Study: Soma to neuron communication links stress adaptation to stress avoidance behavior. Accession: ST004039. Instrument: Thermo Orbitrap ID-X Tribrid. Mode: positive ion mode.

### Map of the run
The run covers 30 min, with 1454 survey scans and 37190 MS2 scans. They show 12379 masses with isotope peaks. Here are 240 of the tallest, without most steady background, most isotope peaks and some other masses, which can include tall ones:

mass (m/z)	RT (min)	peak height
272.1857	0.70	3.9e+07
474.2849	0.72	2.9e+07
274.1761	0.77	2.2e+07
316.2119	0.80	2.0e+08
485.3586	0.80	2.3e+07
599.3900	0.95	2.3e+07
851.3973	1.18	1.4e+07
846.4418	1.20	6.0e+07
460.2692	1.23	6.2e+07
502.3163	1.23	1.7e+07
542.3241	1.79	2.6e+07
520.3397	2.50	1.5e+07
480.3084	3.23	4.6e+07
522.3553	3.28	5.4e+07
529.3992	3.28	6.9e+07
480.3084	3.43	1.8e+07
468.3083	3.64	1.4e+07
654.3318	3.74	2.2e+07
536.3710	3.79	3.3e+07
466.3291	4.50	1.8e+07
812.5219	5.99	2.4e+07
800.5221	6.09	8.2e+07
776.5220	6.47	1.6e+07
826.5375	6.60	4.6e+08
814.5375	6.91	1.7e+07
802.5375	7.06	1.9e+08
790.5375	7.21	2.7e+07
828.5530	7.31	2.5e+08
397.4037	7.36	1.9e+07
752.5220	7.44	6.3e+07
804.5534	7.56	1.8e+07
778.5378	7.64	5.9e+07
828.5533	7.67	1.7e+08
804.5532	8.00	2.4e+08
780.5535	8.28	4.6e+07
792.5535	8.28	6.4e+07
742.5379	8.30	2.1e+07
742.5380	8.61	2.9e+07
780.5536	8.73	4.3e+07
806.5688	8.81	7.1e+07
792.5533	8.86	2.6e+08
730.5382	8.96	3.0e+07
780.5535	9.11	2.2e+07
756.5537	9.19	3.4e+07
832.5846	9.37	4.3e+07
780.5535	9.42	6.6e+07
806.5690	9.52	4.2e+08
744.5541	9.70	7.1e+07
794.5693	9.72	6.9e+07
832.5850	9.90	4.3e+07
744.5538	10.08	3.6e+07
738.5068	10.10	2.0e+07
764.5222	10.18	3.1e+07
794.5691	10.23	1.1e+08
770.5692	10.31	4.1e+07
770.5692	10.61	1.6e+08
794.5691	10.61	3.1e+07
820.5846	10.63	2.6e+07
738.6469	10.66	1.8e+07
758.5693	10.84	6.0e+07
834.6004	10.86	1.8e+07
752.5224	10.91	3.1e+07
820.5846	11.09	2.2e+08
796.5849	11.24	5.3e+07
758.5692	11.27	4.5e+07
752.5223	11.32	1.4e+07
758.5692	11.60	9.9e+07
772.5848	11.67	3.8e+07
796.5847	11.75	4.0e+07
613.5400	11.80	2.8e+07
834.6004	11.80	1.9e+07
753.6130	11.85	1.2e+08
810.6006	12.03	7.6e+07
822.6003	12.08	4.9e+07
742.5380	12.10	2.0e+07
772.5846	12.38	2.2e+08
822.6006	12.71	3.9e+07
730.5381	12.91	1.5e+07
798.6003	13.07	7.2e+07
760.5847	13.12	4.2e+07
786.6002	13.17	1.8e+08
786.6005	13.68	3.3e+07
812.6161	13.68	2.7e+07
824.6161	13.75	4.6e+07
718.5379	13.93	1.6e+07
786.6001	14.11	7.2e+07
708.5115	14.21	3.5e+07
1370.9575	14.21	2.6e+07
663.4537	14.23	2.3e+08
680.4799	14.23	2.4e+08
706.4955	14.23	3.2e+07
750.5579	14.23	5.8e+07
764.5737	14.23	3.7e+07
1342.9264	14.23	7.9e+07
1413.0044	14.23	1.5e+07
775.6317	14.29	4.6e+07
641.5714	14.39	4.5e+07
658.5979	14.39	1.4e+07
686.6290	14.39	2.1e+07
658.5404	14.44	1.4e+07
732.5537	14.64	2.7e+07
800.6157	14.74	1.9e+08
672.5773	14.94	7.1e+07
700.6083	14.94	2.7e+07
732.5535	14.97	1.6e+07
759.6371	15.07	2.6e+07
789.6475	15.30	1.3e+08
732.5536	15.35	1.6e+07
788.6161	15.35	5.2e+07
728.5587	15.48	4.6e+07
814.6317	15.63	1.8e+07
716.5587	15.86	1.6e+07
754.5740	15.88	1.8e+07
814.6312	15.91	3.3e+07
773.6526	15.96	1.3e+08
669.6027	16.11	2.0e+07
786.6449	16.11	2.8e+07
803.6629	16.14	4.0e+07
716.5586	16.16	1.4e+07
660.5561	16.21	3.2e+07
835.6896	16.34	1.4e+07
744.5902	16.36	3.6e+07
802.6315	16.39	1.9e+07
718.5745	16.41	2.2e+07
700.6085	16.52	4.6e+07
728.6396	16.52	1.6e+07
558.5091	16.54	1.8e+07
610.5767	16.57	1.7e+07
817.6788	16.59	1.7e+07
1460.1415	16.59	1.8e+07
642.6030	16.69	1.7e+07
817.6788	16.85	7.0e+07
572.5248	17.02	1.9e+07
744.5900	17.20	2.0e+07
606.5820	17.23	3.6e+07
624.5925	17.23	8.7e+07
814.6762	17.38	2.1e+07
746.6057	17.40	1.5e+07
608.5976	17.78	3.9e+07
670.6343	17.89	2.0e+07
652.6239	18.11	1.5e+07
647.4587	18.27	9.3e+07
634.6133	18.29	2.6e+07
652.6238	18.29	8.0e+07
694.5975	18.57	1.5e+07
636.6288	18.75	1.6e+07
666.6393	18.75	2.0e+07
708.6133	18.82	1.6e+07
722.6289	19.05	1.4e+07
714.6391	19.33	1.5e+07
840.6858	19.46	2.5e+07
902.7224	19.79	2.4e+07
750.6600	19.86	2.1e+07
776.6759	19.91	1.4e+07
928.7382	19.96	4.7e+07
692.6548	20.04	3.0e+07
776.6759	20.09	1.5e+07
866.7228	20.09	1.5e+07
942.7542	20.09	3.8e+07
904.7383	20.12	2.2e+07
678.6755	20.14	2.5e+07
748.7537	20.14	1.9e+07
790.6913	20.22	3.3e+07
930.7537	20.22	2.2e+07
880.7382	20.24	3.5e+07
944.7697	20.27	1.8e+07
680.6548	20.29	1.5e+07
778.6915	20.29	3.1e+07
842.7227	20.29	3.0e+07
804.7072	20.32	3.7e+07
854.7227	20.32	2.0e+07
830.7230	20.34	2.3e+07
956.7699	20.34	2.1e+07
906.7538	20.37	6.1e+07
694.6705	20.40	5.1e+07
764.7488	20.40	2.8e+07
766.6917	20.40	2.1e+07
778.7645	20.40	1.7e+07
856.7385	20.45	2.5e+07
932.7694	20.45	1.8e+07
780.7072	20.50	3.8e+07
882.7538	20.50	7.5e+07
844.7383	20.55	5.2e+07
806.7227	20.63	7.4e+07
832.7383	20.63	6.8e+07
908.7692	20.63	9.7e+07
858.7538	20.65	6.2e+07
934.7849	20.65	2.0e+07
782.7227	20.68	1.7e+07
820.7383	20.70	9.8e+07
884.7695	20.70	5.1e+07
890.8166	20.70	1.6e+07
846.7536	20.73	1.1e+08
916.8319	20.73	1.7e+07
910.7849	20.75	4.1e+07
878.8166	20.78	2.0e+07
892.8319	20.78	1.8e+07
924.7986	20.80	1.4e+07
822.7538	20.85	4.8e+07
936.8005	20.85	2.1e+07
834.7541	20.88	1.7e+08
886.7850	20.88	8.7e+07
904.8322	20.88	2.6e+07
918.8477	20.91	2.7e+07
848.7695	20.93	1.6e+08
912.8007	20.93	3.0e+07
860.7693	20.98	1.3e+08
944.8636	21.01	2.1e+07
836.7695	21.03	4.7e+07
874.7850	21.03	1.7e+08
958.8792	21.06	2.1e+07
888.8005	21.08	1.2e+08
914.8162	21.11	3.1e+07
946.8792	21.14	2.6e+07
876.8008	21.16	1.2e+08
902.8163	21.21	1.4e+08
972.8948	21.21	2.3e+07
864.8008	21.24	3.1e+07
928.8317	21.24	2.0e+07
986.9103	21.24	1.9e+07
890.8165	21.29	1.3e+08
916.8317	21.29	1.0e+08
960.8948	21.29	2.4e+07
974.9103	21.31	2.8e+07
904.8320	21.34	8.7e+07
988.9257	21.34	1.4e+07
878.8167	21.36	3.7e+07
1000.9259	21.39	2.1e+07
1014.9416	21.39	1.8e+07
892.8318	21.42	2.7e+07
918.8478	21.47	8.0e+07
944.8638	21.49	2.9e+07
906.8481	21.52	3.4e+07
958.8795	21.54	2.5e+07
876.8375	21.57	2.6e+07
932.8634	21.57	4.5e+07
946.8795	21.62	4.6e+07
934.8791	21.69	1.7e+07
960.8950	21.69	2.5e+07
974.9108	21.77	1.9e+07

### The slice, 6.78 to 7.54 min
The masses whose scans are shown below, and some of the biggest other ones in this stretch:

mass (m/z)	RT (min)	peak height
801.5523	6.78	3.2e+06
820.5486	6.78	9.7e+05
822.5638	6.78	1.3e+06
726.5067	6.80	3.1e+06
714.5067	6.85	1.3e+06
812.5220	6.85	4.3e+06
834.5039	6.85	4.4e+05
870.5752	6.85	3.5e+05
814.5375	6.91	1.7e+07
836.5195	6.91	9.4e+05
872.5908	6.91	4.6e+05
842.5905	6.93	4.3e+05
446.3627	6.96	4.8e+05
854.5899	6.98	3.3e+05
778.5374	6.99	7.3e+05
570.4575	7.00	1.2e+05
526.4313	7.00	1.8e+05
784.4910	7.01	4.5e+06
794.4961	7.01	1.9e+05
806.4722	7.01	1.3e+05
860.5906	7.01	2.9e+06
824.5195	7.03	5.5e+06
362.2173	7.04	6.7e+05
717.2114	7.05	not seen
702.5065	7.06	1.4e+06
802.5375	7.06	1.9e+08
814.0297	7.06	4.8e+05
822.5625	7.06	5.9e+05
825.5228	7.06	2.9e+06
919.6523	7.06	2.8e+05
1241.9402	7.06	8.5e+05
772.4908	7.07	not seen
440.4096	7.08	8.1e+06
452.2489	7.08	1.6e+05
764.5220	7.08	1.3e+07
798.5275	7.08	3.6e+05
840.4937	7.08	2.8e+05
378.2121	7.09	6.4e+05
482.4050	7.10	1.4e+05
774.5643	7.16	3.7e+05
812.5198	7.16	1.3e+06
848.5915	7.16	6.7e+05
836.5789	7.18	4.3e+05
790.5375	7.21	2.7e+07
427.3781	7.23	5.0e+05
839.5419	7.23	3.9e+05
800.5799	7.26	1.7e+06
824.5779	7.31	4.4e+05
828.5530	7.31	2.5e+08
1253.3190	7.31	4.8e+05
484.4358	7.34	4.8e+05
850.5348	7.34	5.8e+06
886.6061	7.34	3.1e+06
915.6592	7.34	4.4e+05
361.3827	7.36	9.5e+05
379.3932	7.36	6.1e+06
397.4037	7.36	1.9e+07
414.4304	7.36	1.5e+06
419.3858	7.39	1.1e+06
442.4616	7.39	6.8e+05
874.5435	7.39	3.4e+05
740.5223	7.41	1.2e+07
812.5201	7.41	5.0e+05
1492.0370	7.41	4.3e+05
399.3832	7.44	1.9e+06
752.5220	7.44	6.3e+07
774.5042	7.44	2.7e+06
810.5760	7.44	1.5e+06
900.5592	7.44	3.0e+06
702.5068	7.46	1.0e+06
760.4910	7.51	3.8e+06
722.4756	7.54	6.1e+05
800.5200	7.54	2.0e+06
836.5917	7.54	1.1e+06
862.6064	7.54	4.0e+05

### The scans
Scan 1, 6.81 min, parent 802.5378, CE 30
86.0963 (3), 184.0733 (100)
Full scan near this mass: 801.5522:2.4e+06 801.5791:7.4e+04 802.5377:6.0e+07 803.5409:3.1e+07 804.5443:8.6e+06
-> C46H77NO8P+; most likely C46H76NO8P as [M+H]+. No structure assigned. Likely class: Glycerophospholipids.

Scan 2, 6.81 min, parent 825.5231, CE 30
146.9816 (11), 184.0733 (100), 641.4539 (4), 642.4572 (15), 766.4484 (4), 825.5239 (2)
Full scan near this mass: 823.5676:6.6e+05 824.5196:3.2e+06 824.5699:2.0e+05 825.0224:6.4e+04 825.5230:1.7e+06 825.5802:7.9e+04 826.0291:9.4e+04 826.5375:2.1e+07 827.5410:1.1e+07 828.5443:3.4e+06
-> Best ion formula, uncertain: C46H76NNaO8P+. Likely class: Glycerophospholipids. What was isolated is the M+1 isotope of that ion.

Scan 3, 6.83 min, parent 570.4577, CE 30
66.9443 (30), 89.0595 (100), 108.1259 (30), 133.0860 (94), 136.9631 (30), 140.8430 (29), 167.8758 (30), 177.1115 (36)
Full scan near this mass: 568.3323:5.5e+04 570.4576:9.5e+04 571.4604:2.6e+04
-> C29H64NO9+; most likely C29H60O9 as [M+NH4]+. No structure assigned. A better scan would help confirm this.

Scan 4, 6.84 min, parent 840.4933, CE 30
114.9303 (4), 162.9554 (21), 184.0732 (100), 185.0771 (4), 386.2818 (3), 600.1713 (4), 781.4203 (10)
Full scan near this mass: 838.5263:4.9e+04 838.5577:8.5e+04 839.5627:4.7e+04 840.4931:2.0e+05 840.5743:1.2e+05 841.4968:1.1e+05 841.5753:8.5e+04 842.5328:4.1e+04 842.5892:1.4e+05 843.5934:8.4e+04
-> Comes out with scan 1, and the two masses fit one molecule, C46H76NO8P, as [M+H]+ there and [M+K]+ here. The ion is then C46H76KNO8P+.

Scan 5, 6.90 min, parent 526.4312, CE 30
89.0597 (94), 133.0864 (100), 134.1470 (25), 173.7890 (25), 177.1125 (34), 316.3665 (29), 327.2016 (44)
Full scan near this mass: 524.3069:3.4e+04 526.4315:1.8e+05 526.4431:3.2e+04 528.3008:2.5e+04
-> C27H60NO8+; most likely C27H56O8 as [M+NH4]+. No structure assigned. Likely class: Organooxygen compounds.
Possible structures for C27H56O8 [M+NH4]+ (probability): CCCCCCCCCCCCCOCCOCCOCCOCCOCCOCCOCCO: 0.19 | CCCCCCCCCCCC(C)OCCOCCOCCOCCOCCOCCOCCO (in silico): 0.10 | not listed: 0.71

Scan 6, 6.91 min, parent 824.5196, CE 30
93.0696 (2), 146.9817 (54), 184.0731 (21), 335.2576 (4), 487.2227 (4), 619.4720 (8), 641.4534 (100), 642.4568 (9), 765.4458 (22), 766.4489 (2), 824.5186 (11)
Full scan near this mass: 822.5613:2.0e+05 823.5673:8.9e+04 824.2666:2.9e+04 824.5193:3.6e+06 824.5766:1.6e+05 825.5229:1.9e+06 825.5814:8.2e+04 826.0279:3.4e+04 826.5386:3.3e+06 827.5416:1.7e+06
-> Comes out with scan 1, and the two masses fit one molecule, C46H76NO8P, as [M+H]+ there and [M+Na]+ here. That would make the ion C46H76NNaO8P+.

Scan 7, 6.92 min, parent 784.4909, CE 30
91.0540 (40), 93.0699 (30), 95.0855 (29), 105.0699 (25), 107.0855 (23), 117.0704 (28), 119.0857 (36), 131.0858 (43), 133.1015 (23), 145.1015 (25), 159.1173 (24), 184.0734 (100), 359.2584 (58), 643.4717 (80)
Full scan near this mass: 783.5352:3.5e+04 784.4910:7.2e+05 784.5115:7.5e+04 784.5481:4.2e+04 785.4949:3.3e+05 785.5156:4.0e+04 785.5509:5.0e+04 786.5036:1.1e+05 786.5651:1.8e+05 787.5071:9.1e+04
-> The ion is C45H71NO8P+. Likely class: Glycerophospholipids.

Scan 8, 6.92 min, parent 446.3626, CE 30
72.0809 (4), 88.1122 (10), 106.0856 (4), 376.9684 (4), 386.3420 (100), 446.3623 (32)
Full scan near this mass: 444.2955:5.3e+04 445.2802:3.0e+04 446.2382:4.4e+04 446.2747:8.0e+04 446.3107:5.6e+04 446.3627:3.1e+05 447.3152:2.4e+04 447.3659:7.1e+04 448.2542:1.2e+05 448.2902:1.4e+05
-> The ion is C28H48NO3+.

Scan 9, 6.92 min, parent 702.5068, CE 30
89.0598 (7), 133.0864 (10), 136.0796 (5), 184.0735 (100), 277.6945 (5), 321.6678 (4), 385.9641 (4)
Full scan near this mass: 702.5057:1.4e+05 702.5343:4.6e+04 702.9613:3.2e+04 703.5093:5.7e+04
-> phosphatidylcholine; PC 30:2; C38H72NO8P; [M+H]+.

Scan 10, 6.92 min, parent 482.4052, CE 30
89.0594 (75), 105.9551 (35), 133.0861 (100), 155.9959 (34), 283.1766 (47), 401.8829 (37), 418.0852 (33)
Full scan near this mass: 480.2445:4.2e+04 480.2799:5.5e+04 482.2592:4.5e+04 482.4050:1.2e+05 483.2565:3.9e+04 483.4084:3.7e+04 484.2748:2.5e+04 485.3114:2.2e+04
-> The ion is C25H56NO7+. A better scan would help confirm this.

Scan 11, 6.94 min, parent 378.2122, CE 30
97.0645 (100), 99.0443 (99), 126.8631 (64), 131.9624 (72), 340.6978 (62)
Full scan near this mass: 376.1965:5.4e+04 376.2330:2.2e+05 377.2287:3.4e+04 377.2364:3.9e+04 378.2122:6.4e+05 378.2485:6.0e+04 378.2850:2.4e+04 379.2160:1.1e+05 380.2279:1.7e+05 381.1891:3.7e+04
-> C17H32NO8+; most likely C17H28O8 as [M+NH4]+. No structure assigned. A better scan would help confirm this.
Possible structures for C17H28O8 [M+NH4]+ (probability): C(OCC(COCC1CO1)(COCC1CO1)COCC1CO1)C1CO1: 0.34 | CCC(=O)OCC(COC(=O)CC)(COC(=O)CC)COC(=O)CC: 0.05 | not listed: 0.61

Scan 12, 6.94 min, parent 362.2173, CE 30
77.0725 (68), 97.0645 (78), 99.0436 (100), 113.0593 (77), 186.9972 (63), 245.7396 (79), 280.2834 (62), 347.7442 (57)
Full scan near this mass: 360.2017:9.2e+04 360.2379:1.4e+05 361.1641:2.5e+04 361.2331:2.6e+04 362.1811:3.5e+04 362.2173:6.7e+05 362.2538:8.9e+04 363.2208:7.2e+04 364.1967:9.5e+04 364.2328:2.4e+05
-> The ion is C17H32NO7+. A better scan would help confirm this. Some main peaks are unassigned, so the spectrum may be mixed.

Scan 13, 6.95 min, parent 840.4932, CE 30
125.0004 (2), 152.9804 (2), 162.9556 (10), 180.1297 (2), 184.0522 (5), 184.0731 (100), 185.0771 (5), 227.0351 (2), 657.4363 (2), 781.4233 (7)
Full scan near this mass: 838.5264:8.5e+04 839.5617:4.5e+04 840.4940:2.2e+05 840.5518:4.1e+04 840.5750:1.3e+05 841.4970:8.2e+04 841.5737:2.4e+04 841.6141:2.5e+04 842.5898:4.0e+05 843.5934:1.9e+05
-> Elutes with scan 1, and the two masses fit one molecule, C46H76NO8P, as [M+H]+ there and [M+K]+ here. The ion is then C46H76KNO8P+.

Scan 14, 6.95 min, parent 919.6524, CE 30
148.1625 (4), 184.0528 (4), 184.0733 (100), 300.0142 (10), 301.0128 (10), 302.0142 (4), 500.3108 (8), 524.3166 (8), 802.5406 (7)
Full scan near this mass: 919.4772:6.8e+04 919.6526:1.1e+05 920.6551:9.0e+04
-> Tentatively the lipid PC 44:8;O (C52H88NO9P, [M+NH4]+).

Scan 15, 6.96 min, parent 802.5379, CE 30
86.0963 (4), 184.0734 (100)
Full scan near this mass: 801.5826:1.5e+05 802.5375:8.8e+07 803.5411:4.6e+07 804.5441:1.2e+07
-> C46H77NO8P+; most likely C46H76NO8P as [M+H]+. No structure assigned. Likely class: Glycerophospholipids.

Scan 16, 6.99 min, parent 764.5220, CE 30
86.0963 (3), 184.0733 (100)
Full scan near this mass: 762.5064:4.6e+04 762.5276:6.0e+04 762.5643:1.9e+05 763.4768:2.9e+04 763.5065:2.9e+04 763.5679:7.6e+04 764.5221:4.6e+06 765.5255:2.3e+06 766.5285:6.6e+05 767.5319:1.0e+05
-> Best ion formula, uncertain: C43H75NO8P+.

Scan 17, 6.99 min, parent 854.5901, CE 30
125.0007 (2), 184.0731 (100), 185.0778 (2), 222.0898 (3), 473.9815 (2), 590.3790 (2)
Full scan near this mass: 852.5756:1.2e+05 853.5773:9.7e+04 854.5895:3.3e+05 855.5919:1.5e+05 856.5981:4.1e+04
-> Probably PS 41:4, C47H84NO10P, as [M+H]+. A better scan would help confirm this.

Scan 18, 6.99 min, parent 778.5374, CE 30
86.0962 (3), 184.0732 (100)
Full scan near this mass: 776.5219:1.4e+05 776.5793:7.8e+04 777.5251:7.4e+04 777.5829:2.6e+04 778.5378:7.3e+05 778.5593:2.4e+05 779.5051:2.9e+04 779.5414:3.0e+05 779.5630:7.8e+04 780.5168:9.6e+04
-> Lipid: PC 36:6 (C44H76NO8P, [M+H]+).

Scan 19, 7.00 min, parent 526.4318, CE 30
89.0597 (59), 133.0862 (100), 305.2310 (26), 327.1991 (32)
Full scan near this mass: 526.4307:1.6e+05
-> C27H60NO8+; most likely C27H56O8 as [M+NH4]+. No structure assigned. Likely class: Organooxygen compounds.

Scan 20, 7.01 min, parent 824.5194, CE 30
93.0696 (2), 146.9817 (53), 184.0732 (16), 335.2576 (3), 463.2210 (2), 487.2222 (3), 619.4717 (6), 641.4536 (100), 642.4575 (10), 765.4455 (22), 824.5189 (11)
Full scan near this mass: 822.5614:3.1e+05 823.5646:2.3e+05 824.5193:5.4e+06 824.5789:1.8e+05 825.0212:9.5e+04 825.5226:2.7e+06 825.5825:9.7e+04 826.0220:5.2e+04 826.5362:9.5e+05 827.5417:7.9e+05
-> This mass peaks at the same time as that of scan 1, and the two masses fit one molecule, C46H76NO8P, as [M+H]+ there and [M+Na]+ here. The ion is then C46H76NNaO8P+.

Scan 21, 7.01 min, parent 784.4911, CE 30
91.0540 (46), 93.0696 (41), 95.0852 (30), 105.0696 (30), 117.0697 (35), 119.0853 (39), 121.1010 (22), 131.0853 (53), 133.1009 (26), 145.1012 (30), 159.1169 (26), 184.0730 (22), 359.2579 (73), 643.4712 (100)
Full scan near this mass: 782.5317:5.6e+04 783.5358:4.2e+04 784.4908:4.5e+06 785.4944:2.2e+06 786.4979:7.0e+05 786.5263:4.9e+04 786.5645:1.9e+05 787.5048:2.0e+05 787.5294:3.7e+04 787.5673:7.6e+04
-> The ion is C45H71NO8P+. Likely class: Glycerophospholipids.

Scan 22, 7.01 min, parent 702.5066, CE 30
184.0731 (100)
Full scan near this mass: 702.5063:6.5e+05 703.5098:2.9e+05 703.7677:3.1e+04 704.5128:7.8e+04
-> phosphatidylcholine; PC 30:2; C38H72NO8P; [M+H]+.

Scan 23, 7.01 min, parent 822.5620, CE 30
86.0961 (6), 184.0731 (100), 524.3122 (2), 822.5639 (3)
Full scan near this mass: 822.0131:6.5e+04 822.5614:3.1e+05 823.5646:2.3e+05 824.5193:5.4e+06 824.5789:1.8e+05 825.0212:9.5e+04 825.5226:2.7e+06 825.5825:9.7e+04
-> Best ion formula, uncertain: C44H82NNaO9P+. Likely class: Glycerophospholipids. Another ion of the same compound would help confirm this.

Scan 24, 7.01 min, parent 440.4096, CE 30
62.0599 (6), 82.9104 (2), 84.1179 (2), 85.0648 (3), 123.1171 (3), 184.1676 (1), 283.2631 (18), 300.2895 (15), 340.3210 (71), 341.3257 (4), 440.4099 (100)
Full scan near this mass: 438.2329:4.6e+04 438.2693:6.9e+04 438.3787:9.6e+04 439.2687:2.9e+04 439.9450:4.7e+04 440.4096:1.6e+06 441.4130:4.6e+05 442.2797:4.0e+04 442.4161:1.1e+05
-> C27H54NO3+; most likely C27H53NO3 as [M+H]+. No structure assigned.
Possible structures for C27H53NO3 [M+H]+ (probability): CCCCCCCCCCCCCCCC(=O)OCCN1C(C)(C)CC(O)CC1(C)C (in silico): 0.20 | not listed: 0.80

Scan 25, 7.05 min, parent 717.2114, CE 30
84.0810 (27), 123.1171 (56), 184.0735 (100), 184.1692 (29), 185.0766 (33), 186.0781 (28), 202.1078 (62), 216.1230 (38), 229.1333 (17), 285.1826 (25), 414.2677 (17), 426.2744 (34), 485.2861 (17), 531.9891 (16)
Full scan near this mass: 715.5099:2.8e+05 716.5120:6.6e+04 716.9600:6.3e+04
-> Small ions: 123.1171 C9H15+, 84.0810 C5H10N+. Commonly read as 84.0810 (lysine or pipecolate immonium), though other structures fit.

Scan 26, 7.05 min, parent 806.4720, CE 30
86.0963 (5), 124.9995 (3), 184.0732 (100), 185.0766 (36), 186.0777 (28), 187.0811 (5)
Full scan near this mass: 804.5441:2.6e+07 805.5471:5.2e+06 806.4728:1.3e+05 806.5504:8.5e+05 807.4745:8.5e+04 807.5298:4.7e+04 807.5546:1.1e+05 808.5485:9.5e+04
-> Best ion formula, uncertain: C45H70NNaO8P+. Likely class: Glycerophospholipids. Another ion of the same compound would help confirm this. The spectrum may be mixed.

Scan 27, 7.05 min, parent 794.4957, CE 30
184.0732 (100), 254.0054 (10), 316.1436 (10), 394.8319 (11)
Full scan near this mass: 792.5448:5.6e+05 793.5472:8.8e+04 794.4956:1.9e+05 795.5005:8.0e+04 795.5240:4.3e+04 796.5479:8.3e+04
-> Tentatively the lipid PS 37:6 (C43H72NO10P, [M+H]+).

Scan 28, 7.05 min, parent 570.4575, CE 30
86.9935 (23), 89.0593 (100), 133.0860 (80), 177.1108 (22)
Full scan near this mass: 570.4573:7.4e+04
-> C29H64NO9+; most likely C29H60O9 as [M+NH4]+. No structure assigned. Likely class: Organooxygen compounds.

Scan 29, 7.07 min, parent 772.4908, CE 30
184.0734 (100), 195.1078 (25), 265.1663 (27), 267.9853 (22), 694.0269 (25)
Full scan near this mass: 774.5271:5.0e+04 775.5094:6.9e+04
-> Fragments are those of a phosphatidylcholine. Mass fits PC 36:9, C44H70NO8P, as [M+H]+. Only the total of carbons and double bonds is known.

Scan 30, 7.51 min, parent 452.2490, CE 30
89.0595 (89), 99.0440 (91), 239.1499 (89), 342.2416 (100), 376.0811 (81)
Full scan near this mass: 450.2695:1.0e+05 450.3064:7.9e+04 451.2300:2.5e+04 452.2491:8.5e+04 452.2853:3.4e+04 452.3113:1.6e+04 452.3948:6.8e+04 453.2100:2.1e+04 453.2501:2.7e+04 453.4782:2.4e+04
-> Best ion formula, uncertain: C20H38NO10+. The call may need more than this one scan. The spectrum may be mixed.

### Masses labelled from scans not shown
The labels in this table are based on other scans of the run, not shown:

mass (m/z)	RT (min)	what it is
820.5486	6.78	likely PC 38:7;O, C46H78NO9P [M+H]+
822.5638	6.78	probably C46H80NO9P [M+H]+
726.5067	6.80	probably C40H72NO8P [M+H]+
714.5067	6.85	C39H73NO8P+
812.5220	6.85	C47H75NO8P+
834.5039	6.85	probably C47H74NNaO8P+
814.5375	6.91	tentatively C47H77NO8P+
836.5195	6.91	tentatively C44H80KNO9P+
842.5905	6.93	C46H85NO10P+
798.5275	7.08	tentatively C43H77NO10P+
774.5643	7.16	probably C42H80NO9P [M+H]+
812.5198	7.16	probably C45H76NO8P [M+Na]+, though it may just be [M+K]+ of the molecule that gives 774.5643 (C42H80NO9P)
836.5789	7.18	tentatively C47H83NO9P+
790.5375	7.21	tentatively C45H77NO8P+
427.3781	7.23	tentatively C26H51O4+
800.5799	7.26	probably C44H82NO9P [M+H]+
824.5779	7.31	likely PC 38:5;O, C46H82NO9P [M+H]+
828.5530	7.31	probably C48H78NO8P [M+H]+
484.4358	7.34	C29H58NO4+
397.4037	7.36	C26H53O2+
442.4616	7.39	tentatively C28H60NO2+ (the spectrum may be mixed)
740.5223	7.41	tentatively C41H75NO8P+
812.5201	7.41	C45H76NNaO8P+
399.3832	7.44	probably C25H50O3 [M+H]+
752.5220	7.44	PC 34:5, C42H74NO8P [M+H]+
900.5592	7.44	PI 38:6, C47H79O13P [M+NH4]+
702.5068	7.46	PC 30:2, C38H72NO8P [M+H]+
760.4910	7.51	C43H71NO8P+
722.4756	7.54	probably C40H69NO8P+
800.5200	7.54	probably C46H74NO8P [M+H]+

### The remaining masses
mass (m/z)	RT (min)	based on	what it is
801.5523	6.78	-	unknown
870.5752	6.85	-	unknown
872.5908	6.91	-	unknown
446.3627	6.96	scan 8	C28H48NO3+
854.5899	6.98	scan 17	likely PS 41:4, C47H84NO10P [M+H]+
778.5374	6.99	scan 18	PC 36:6, C44H76NO8P [M+H]+
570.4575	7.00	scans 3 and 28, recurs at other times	probably C29H60O9 [M+NH4]+ (perhaps background, or a peak's tail)
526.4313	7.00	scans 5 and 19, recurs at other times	probably C27H56O8 [M+NH4]+ (perhaps background, or a peak's tail)
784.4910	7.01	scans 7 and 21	C45H71NO8P+
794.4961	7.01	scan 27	tentatively PS 37:6, C43H72NO10P [M+H]+
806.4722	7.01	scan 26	tentatively C45H70NNaO8P+ (the spectrum may be mixed)
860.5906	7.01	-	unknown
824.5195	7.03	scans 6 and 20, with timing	probably [M+Na]+ of the molecule that gives 802.5375 (C46H76NO8P)
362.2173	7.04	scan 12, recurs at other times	probably C17H32NO7+ (the spectrum may be mixed) (perhaps background, or a peak's tail)
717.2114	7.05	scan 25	unknown
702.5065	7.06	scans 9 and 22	PC 30:2, C38H72NO8P [M+H]+
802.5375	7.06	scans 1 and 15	probably C46H76NO8P [M+H]+
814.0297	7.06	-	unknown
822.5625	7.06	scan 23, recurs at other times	tentatively C44H82NNaO9P+ (perhaps background, or a peak's tail)
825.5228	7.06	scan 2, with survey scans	probably an isotope peak of 824.5195
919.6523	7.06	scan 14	tentatively PC 44:8;O, C52H88NO9P [M+NH4]+
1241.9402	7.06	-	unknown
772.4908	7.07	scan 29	PC 36:9, C44H70NO8P [M+H]+ (not in the survey scan, so doubtful)
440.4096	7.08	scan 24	probably C27H53NO3 [M+H]+
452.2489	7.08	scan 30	tentatively C20H38NO10+ (the spectrum may be mixed)
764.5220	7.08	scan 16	tentatively C43H75NO8P+
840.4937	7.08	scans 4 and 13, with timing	probably [M+K]+ of the molecule that gives 802.5375 (C46H76NO8P)
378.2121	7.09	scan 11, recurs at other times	probably C17H28O8 [M+NH4]+ (perhaps background, or a peak's tail)
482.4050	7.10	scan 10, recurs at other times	probably C25H56NO7+ (perhaps background, or a peak's tail)
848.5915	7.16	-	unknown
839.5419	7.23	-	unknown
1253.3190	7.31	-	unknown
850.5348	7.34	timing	probably [M+Na]+ of the molecule that gives 828.5530 (C48H78NO8P)
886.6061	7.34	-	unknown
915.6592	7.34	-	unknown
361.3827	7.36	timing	probably [M+H-2H2O]+ of the molecule that gives 397.4037 (C26H52O2)
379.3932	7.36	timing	probably [M+H-H2O]+ of the molecule that gives 397.4037 (C26H52O2)
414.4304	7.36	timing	probably [M+NH4]+ of the molecule that gives 397.4037 (C26H52O2)
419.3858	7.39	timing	probably [M+Na]+ of the molecule that gives 397.4037 (C26H52O2)
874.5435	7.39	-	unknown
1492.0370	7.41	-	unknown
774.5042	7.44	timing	probably [M+Na]+ of the molecule that gives 752.5220 (PC 34:5)
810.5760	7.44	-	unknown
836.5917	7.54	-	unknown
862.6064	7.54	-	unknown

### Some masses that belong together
- At 7.06 min, 3 masses probably come from one molecule, C46H76NO8P: 802.5375 [M+H]+, 824.5195 [M+Na]+ and 840.4937 [M+K]+.
- At 7.31 min, 2 masses probably come from one molecule, C48H78NO8P: 828.5530 [M+H]+ and 850.5348 [M+Na]+.
- At 7.36 min, 5 masses probably come from one molecule, C26H52O2: 397.4037 [M+H]+, 419.3858 [M+Na]+, 414.4304 [M+NH4]+, 379.3932 [M+H-H2O]+ and 361.3827 [M+H-2H2O]+.
- At 7.44 min, 2 masses probably come from one molecule, PC 34:5 (C42H74NO8P): 752.5220 [M+H]+ and 774.5042 [M+Na]+.